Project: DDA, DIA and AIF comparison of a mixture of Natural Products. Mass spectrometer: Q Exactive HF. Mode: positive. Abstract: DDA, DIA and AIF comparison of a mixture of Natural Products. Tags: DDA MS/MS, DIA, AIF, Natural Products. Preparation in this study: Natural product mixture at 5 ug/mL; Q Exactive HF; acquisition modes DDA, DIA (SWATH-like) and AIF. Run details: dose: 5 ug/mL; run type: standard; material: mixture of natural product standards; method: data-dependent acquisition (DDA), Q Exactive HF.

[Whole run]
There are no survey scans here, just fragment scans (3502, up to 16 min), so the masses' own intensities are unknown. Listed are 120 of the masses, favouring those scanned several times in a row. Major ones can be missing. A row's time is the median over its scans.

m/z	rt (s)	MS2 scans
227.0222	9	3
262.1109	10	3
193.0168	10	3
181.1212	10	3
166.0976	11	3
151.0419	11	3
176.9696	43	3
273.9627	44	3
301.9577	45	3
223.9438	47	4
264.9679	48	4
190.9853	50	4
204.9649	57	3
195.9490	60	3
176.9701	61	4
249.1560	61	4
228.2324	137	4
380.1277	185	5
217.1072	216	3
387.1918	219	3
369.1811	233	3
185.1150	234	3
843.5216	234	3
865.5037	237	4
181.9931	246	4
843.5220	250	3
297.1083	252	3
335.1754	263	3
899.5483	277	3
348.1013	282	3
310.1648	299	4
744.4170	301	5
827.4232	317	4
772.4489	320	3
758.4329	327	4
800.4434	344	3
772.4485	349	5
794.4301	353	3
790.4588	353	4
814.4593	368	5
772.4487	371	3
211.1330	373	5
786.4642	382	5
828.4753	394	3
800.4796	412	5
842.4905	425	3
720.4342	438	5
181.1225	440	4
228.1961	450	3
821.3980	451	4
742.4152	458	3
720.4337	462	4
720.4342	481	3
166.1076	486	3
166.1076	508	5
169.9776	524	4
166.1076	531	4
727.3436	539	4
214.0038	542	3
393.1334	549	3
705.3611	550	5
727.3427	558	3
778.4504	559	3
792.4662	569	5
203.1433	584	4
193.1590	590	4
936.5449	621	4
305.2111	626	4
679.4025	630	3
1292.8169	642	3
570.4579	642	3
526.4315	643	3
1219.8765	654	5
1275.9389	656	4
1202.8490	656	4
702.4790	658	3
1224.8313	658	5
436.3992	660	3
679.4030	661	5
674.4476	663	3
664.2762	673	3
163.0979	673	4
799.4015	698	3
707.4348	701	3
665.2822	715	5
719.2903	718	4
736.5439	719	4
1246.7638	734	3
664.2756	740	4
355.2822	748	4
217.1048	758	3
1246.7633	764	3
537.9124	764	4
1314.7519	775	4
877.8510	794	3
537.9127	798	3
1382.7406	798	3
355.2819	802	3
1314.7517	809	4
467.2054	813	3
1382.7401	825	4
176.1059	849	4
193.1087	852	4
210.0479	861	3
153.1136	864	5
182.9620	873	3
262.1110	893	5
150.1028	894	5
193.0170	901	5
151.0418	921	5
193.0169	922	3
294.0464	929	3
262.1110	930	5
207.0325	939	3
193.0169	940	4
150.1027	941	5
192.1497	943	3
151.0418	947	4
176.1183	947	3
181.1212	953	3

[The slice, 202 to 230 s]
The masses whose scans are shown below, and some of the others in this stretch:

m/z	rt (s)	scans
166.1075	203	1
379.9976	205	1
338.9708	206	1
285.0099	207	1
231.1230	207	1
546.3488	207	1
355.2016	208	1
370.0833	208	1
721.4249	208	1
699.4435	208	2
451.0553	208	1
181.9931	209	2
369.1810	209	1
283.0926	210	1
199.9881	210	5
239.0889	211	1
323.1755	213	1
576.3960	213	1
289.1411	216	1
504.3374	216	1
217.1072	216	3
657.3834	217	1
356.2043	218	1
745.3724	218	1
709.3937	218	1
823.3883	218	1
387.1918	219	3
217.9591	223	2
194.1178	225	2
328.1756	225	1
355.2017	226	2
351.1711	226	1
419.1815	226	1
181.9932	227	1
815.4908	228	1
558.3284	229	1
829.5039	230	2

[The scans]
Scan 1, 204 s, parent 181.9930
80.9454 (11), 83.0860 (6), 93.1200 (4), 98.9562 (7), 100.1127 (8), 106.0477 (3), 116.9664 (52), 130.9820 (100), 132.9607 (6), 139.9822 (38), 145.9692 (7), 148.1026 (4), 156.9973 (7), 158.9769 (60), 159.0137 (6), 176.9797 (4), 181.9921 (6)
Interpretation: Likely inorganic or metal-containing ion. (p = 0.80)

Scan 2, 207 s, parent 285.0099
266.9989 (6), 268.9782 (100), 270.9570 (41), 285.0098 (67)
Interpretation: Likely inorganic or metal-containing ion. (p = 0.80)

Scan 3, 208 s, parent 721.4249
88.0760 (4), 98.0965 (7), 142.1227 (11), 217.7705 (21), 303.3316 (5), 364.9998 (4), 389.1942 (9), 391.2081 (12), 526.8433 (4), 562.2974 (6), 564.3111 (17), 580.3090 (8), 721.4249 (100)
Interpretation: Ion formula C36H62N2NaO11+; adduct and structure open.

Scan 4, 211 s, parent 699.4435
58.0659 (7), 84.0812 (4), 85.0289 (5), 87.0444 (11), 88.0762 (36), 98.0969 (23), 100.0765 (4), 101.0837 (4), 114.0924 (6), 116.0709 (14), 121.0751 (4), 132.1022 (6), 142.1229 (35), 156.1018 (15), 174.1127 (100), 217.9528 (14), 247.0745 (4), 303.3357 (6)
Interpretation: [M+H]+ of C36H62N2O11; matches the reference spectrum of COC1C(O)CC(=O)OC(C)CC=CC=CC(OC2CCC(N(C)C)C(C)O2)C(C)CC(CC=O)C1OC1OC(C)C(O)C(N(C)C)C1O.
Assigned peaks:
174.1127: C8H16NO3+ (*C1OC(C)C(O)C(N(C)C)C1O)
156.1018: C8H14NO2+
142.1229: C8H16NO+ (*C1CCC(N(C)C)C(C)O1)
132.1022: C6H14NO2+
116.0709: C5H10NO2+
114.0924: C6H12NO+
100.0765: C5H10NO+
98.0969: C6H12N+
88.0762: C4H10NO+
84.0812: C5H10N+

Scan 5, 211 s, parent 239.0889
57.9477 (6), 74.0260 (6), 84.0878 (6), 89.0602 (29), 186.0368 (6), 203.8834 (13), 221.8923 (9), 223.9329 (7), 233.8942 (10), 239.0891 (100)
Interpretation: Ion formula C10H16NaO5+; adduct and structure open. Another ion of the same compound would help confirm this.

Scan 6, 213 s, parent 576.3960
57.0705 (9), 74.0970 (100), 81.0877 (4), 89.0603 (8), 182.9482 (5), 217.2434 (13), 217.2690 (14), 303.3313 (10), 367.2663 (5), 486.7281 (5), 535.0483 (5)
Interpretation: Small ions: 89.0603 C4H9O2+, 74.0970 C4H12N+, 57.0705 C4H9+. No confident formula. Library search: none.

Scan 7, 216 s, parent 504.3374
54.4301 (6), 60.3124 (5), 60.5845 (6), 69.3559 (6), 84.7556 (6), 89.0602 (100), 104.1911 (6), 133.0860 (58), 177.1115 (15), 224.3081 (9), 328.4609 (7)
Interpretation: Tentatively CCOCCOCCOCCOCCOCCOCCOCCOCCOCCOCCO (C22H46O11, [M+NH4]+). (p = 0.63). Class: Organooxygen compounds.
Assigned peaks:
177.1115: C8H17O4+
133.0860: C6H13O3+
89.0602: C4H9O2+
Possible structures for C22H46O11 [M+NH4]+ (probability):
CCOCCOCCOCCOCCOCCOCCOCCOCCOCCOCCO 0.63
OCCOCCOCCOCCOCCCCOCCOCCOCCOCCOCCO 0.03
other 0.34

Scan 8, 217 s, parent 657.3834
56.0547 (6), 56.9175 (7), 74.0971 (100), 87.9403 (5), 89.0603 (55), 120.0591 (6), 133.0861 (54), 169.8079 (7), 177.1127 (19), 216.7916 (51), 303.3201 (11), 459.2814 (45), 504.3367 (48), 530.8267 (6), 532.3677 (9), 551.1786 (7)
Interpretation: Small ions: 133.0861 C6H13O3+, 89.0603 C4H9O2+, 74.0971 C4H12N+. Often a marker: 133.0861 (polyethylene glycol unit), 89.0603 (polyethylene glycol unit); isomers are possible. No confident formula. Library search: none.

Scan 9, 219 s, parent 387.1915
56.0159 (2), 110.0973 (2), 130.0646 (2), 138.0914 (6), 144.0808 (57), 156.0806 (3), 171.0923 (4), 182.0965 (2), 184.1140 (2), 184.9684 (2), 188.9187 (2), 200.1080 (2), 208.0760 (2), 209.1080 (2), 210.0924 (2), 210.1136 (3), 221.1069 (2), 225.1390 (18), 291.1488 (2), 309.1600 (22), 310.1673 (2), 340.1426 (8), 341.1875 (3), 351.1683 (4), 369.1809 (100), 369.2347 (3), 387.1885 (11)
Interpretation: C21H27N2O5+; most likely C21H26N2O5 as [M+H]+. No structure assigned. (p = 0.97).
Assigned peaks:
387.1885: C21H27N2O5+ precursor
369.1809: C21H25N2O4+ loss of H2O
309.1600: C19H21N2O2+ loss of C2H6O3
225.1390: C15H17N2+
144.0808: C10H10N+
138.0914: C8H12NO+

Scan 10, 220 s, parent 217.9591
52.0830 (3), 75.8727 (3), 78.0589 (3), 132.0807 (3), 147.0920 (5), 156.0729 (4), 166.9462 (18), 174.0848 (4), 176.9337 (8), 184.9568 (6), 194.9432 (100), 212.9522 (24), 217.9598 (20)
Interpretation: Likely inorganic or metal-containing ion. (p = 0.80)

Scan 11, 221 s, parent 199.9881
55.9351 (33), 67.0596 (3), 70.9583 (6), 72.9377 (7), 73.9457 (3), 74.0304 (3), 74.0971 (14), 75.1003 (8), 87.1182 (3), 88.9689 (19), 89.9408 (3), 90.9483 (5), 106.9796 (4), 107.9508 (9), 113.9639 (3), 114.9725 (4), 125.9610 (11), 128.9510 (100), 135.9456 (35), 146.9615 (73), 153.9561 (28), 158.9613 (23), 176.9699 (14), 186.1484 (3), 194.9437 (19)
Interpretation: Likely inorganic or metal-containing ion. (p = 0.80)

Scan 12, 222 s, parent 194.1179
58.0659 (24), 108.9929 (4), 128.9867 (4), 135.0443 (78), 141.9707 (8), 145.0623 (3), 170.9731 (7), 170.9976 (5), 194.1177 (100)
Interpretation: Tentatively (4-carboxyphenyl)methyl-trimethylazanium, C[N+](C)(C)Cc1ccc(C(=O)O)cc1 (C11H16NO2, [M]+). (p = 0.56).
Assigned peaks:
194.1177: C11H16NO2+ precursor
135.0443: C8H7O2+ loss of C3H9N
58.0659: C3H8N+
Possible structures for C11H16NO2 [M]+ (probability):
(4-carboxyphenyl)methyl-trimethylazanium, C[N+](C)(C)Cc1ccc(C(=O)O)cc1 0.56
(3-carboxyphenyl)methyl-trimethylazanium, C[N+](C)(C)Cc1cccc(C(=O)O)c1 0.06
other 0.38

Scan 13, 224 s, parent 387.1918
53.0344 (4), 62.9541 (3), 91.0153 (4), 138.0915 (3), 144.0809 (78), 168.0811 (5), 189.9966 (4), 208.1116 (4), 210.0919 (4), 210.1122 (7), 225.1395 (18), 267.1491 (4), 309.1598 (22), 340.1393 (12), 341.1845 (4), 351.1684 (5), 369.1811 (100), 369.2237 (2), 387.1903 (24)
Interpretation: C21H27N2O5+; most likely C21H26N2O5 as [M+H]+. No structure assigned. (p = 0.98).
Assigned peaks:
387.1903: C21H27N2O5+ precursor
369.1811: C21H25N2O4+ loss of H2O
309.1598: C19H21N2O2+ loss of C2H6O3
225.1395: C15H17N2+
210.1122: C11H16NO3+
168.0811: C12H10N+
144.0809: C10H10N+

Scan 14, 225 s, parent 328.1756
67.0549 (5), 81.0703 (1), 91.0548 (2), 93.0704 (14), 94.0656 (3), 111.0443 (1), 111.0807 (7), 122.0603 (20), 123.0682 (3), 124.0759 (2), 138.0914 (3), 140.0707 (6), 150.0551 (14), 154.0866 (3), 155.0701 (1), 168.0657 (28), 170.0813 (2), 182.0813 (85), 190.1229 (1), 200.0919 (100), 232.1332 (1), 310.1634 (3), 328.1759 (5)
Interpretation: Tentatively COC(=O)C1(C(O)C2C=CCCC2)NC(=O)C(CCO)C1(C)O (C16H25NO6, [M+H]+). (p = 0.53). Class: Carboxylic acids and derivatives.
Assigned peaks:
328.1759: C16H26NO6+ precursor
200.0919: C9H14NO4+
182.0813: C9H12NO3+
168.0657: C8H10NO3+
150.0551: C8H8NO2+
140.0707: C7H10NO2+
122.0603: C7H8NO+
111.0807: C7H11O+
93.0704: C7H9+
67.0549: C5H7+
Possible structures for C16H25NO6 [M+H]+ (probability):
COC(=O)C1(C(O)C2C=CCCC2)NC(=O)C(CCO)C1(C)O 0.53
other 0.47

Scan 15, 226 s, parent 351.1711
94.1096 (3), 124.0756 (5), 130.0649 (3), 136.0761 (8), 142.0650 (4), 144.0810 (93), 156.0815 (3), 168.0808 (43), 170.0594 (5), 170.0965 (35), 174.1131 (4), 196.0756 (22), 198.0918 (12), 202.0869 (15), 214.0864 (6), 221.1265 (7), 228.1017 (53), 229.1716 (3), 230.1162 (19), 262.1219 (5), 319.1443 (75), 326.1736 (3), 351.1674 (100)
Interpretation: Mass differences fit CH4O to 319.1443. Small ions: 170.0965 C12H12N+, 144.0810 C10H10N+, 136.0761 C8H10NO+. Ranked ion formulas (unconfirmed): C21H23N2O3+ 0.26. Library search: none. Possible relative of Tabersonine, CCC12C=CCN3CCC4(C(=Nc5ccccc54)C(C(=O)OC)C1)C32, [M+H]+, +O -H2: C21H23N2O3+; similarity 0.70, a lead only.

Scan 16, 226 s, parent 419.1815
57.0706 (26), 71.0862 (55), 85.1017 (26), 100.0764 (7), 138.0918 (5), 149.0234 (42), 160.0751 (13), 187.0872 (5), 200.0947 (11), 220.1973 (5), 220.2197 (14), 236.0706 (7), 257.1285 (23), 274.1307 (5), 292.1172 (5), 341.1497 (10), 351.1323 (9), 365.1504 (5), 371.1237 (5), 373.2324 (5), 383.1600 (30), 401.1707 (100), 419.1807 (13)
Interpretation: Ion formula C21H27N2O7+; adduct and structure open. This scan alone may not settle the call. (p = 0.91).
Assigned peaks:
419.1807: C21H27N2O7+ precursor
401.1707: C21H25N2O6+ loss of H2O
383.1600: C21H23N2O5+ loss of 2 H2O
371.1237: C19H19N2O6+
365.1504: C21H21N2O4+ loss of 3 H2O
341.1497: C19H21N2O4+ loss of C2H6O3
257.1285: C15H17N2O2+
200.0947: C12H12N2O+•
187.0872: C11H11N2O+
160.0751: C10H10NO+
149.0234: C8H5O3+
138.0918: C8H12NO+
100.0764: C5H10NO+
85.1017: C6H13+
71.0862: C5H11+
57.0706: C4H9+

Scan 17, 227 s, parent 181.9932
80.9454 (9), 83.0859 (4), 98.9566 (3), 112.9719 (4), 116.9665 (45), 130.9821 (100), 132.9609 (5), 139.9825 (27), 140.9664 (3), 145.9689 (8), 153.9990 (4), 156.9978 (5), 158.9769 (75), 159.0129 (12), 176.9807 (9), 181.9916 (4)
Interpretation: Likely inorganic or metal-containing ion. (p = 0.80)

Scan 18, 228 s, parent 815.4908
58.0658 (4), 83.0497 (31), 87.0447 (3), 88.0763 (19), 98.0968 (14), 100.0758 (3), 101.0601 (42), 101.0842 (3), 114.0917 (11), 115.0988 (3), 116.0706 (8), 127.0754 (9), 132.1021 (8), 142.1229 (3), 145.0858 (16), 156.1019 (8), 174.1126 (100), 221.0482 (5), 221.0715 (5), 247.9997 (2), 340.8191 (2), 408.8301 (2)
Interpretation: Tentatively COC1C(O)CC(=O)OC(C)CC=CC=CC(OC2CCC(N)C(C)O2)C(C)CC(CC=O)C1OC1OC(C)C(OC2CC(C)(O)C(O)C(C)O2)C(N(C)C)C1O (C41H70N2O14, [M+H]+). (p = 0.60). Class: Organooxygen compounds.
Assigned peaks:
221.0715: C14H9N2O+
174.1126: C8H16NO3+
156.1019: C8H14NO2+
145.0858: C7H13O3+
132.1021: C6H14NO2+
127.0754: C7H11O2+
116.0706: C5H10NO2+
114.0917: C6H12NO+
101.0601: C5H9O2+
98.0968: C6H12N+
88.0763: C4H10NO+
83.0497: C5H7O+
Possible structures for C41H70N2O14 [M+H]+ (probability):
COC1C(O)CC(=O)OC(C)CC=CC=CC(OC2CCC(N)C(C)O2)C(C)CC(CC=O)C1OC1OC(C)C(OC2CC(C)(O)C(O)C(C)O2)C(N(C)C)C1O 0.60
other 0.40

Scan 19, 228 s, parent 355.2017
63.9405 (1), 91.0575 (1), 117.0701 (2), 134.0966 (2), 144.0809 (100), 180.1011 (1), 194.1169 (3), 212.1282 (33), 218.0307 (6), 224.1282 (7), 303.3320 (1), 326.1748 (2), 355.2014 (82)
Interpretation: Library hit: Yohimbine; C21H26N2O3; [M+H]+; COC(=O)C1C(O)CCC2CN3CCc4c([nH]c5ccccc45)C3CC21. (Alkaloids and derivatives / Yohimbine alkaloids).
Assigned peaks:
355.2014: C21H27N2O3+ precursor
326.1748: C20H24NO3+ loss of CH3N
224.1282: C12H18NO3+
212.1282: C11H18NO3+
194.1169: C11H16NO2+
144.0809: C10H10N+
134.0966: C9H12N+
117.0701: C9H9+

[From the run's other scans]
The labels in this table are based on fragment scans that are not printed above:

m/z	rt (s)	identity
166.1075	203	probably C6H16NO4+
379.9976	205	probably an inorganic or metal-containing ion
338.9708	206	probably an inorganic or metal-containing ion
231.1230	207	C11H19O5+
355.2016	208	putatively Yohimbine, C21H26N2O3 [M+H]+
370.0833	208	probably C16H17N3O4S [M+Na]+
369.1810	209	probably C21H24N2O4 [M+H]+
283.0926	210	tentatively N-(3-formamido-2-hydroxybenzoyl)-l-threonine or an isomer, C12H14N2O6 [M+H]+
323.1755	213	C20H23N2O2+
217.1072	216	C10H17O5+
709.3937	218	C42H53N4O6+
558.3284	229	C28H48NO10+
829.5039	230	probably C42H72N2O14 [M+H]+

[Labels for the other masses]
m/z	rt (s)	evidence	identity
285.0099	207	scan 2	probably an inorganic or metal-containing ion
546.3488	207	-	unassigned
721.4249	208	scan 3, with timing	probably [M+Na]+ of the molecule that gives 699.4435 (C36H62N2O11)
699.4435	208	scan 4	putatively COC1C(O)CC(=O)OC(C)CC=CC=CC(OC2CCC(N(C)C)C(C)O2)C(C)CC(CC=O)C1OC1OC(C)C(O)C(N(C)C)C1O, C36H62N2O11 [M+H]+
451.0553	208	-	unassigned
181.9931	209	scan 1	probably an inorganic or metal-containing ion
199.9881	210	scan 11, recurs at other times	probably an inorganic or metal-containing ion (perhaps background, or a peak's tail)
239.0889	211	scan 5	probably C10H16NaO5+
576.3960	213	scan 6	unassigned
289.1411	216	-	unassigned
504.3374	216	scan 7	tentatively CCOCCOCCOCCOCCOCCOCCOCCOCCOCCOCCO, C22H46O11 [M+NH4]+, usually a lab contaminant
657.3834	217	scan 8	unassigned
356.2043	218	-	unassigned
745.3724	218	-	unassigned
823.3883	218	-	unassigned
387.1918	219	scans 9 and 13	probably C21H26N2O5 [M+H]+
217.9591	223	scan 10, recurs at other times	probably an inorganic or metal-containing ion (perhaps background, or a peak's tail)
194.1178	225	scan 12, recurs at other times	tentatively (4-carboxyphenyl)methyl-trimethylazanium, C11H16NO2 [M]+, usually a lab contaminant (perhaps background, or a peak's tail)
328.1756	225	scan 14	tentatively COC(=O)C1(C(O)C2C=CCCC2)NC(=O)C(CCO)C1(C)O, C16H25NO6 [M+H]+
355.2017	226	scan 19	putatively Yohimbine, C21H26N2O3 [M+H]+
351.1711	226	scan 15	unassigned
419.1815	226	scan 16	probably C21H27N2O7+
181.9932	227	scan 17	probably an inorganic or metal-containing ion
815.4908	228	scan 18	tentatively COC1C(O)CC(=O)OC(C)CC=CC=CC(OC2CCC(N)C(C)O2)C(C)CC(CC=O)C1OC1OC(C)C(OC2CC(C)(O)C(O)C(C)O2)C(N(C)C)C1O, C41H70N2O14 [M+H]+

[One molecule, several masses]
- At 208 s, 2 masses probably come from one molecule, putatively COC1C(O)CC(=O)OC(C)CC=CC=CC(OC2CCC(N(C)C)C(C)O2)C(C)CC(CC=O)C1OC1OC(C)C(O)C(N(C)C)C1O (C36H62N2O11): 699.4435 [M+H]+ and 721.4249 [M+Na]+.